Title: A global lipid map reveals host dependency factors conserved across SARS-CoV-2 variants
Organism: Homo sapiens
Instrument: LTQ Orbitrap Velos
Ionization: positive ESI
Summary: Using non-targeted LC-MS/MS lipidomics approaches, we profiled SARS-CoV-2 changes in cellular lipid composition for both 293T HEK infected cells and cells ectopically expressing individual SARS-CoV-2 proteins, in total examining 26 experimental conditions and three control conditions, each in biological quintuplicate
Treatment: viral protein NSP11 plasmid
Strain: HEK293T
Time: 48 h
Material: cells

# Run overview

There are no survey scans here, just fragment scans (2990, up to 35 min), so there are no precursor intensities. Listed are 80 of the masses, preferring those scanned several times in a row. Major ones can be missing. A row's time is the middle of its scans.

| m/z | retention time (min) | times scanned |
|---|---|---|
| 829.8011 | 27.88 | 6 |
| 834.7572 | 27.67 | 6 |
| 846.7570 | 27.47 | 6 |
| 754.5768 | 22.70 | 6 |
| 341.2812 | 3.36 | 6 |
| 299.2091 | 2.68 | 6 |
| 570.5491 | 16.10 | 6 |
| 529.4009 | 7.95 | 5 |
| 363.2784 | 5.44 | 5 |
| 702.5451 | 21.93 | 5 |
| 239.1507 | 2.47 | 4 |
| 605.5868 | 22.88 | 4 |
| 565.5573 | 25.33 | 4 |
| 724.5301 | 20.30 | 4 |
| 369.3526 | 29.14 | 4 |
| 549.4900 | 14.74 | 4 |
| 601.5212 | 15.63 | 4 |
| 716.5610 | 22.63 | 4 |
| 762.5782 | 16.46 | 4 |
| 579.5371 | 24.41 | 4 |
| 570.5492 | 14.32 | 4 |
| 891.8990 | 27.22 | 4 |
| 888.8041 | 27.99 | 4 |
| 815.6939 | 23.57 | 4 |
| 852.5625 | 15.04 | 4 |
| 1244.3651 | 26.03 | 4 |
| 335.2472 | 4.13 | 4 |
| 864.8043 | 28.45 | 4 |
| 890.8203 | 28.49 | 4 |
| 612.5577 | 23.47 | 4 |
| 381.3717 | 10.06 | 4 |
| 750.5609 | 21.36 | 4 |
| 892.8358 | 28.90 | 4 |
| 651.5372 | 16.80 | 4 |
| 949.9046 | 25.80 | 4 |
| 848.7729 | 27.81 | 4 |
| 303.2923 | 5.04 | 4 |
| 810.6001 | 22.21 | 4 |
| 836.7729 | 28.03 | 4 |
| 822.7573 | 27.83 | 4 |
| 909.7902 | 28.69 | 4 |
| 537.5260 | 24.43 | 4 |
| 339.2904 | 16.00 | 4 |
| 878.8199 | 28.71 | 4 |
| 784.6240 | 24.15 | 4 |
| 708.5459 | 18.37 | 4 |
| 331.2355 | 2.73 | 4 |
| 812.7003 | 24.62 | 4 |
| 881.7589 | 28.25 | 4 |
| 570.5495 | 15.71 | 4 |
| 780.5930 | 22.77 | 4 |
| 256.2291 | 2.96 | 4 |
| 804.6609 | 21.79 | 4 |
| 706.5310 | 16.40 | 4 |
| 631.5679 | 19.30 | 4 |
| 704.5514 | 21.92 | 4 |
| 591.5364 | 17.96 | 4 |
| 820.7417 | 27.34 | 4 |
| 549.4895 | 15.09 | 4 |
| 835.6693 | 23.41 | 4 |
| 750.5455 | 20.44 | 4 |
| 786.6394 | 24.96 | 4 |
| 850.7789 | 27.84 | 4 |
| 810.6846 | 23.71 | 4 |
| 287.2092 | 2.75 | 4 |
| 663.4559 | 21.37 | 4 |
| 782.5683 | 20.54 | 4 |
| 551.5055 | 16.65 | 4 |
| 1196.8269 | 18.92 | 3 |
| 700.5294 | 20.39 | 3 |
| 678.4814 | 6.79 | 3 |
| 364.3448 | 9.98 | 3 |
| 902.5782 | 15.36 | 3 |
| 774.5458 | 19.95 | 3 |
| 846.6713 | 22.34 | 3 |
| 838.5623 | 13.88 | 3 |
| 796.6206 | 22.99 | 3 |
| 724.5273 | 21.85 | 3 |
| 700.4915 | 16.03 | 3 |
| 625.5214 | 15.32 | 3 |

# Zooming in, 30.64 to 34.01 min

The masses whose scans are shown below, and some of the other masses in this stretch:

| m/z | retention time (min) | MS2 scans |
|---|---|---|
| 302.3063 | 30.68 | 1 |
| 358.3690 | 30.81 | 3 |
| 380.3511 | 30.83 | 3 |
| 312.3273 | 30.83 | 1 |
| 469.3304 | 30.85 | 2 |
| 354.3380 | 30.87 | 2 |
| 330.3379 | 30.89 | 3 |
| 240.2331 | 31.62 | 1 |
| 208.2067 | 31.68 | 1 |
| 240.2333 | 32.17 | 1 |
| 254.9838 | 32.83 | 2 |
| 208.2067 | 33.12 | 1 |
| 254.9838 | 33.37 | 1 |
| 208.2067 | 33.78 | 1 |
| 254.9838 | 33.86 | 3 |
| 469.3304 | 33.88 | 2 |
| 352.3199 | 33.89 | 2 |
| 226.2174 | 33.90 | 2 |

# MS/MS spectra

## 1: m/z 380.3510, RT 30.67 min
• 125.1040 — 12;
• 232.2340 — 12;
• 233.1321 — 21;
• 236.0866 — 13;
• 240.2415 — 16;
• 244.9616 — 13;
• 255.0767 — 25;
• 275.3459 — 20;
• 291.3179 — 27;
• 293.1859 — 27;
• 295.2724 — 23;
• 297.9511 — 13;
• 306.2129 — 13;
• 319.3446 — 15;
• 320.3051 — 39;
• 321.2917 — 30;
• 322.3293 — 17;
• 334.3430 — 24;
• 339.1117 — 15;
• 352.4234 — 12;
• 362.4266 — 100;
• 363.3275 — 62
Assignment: Best ion formula, uncertain: C22H47NNaO2+. Another ion of the same compound would help confirm this. Some main peaks are unassigned, so the spectrum may be mixed.

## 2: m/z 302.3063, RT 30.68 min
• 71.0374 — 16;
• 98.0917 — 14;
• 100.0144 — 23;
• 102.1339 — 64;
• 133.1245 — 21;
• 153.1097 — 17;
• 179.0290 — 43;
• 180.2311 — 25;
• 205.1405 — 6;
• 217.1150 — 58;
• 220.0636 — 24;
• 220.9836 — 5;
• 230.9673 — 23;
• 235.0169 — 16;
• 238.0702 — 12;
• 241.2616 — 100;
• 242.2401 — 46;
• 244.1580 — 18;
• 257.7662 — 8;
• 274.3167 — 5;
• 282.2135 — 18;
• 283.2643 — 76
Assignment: Best ion formula, uncertain: C18H40NO2+. Some main peaks are unassigned, so the spectrum may be mixed.

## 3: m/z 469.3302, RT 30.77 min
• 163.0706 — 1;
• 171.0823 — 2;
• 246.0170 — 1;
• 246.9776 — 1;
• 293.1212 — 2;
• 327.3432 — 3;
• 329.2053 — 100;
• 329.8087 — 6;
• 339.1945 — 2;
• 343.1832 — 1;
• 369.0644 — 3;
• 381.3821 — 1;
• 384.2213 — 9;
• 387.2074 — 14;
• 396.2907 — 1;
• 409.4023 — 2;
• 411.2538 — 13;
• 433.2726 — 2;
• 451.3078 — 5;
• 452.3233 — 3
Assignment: Best ion formula, uncertain: C28H46NaO4+. This scan alone may not settle the call. Some main peaks are unassigned, so the spectrum may be mixed.

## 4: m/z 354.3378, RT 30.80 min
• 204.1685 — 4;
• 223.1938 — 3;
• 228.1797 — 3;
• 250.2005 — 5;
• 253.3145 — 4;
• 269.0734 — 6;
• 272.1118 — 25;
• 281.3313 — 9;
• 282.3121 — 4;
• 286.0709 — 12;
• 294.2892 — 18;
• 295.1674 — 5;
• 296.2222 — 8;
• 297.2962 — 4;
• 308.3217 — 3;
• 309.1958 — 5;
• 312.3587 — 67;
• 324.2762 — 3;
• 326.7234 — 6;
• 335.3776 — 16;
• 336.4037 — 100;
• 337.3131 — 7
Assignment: Best ion formula, uncertain: C22H44NO2+. Some main peaks are unassigned, so the spectrum may be mixed.

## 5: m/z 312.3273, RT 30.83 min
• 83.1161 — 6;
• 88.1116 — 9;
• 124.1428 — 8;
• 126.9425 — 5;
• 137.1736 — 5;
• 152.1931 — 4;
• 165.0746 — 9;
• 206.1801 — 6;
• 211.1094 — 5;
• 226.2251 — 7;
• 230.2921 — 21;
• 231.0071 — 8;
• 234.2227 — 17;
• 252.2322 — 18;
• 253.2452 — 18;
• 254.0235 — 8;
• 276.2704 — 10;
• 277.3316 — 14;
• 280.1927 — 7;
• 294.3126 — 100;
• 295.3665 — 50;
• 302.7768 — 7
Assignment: Best ion formula, uncertain: C20H42NO+. Some main peaks are unassigned, so the spectrum may be mixed.

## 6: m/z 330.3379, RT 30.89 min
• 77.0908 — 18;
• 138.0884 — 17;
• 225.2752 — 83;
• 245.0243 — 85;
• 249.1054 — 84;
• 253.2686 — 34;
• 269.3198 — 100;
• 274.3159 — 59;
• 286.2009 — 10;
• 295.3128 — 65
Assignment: The ion is C20H44NO2+. Some main peaks are unassigned, so the spectrum may be mixed.

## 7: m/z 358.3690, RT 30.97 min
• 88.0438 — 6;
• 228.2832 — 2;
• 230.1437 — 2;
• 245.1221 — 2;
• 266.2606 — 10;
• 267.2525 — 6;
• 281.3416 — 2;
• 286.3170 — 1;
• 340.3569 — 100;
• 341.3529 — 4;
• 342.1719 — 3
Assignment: The ion is C22H48NO2+. This scan alone may not settle the call.

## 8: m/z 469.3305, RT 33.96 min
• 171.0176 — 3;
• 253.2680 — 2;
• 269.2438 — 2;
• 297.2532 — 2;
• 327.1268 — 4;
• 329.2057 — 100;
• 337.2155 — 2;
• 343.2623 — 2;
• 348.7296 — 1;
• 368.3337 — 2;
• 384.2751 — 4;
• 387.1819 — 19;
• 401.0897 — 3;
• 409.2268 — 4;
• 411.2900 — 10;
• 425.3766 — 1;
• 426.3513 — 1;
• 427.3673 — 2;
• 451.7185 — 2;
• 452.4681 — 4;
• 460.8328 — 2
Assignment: Best ion formula, uncertain: C28H46NaO4+. This scan alone may not settle the call.

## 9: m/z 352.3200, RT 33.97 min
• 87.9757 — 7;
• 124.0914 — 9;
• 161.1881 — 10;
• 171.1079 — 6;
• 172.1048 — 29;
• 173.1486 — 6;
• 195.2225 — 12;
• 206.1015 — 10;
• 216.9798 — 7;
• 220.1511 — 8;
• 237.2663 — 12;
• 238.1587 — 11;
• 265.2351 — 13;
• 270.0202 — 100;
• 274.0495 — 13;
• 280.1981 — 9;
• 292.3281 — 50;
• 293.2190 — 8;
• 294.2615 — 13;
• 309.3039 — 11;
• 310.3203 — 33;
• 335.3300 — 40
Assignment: Best ion formula, uncertain: C20H43NNaO2+. Another ion of the same compound would help confirm this. Some main peaks are unassigned, so the spectrum may be mixed.

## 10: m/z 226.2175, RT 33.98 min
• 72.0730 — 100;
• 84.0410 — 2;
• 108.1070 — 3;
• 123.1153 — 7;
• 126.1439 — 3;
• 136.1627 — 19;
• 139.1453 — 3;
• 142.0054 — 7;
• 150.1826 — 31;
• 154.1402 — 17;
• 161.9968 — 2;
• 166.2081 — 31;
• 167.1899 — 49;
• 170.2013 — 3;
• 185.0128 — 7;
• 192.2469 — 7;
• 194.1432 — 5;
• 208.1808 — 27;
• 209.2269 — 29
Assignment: Best ion formula, uncertain: C14H28NO+. This scan alone may not settle the call. Some main peaks are unassigned, so the spectrum may be mixed.

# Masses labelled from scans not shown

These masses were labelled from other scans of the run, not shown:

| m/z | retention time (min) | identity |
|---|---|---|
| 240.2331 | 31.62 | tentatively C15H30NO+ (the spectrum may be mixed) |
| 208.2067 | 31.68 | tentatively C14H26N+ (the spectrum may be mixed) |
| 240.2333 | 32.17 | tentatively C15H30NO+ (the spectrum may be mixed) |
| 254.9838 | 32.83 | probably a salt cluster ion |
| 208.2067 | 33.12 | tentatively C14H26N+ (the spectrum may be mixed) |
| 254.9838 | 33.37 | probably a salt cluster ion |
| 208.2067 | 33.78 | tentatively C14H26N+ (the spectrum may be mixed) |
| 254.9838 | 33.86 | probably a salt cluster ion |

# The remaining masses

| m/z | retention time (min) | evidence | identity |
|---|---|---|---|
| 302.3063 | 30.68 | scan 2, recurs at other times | tentatively C18H40NO2+ (the spectrum may be mixed) (perhaps background, or a peak's tail) |
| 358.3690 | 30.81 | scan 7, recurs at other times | probably C22H48NO2+ (perhaps background, or a peak's tail) |
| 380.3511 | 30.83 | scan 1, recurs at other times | tentatively C22H47NNaO2+ (the spectrum may be mixed) (perhaps background, or a peak's tail) |
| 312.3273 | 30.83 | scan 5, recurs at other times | tentatively C20H42NO+ (the spectrum may be mixed) (perhaps background, or a peak's tail) |
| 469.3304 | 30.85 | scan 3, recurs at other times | tentatively C28H46NaO4+ (the spectrum may be mixed) (perhaps background, or a peak's tail) |
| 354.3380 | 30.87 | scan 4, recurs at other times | tentatively C22H44NO2+ (the spectrum may be mixed) (perhaps background, or a peak's tail) |
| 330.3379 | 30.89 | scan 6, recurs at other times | probably C20H44NO2+ (the spectrum may be mixed) (perhaps background, or a peak's tail) |
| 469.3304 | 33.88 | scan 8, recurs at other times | tentatively C28H46NaO4+ (perhaps background, or a peak's tail) |
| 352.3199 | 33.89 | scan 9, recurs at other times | tentatively C20H43NNaO2+ (the spectrum may be mixed) (perhaps background, or a peak's tail) |
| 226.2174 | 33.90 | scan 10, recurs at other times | tentatively C14H28NO+ (the spectrum may be mixed) (perhaps background, or a peak's tail) |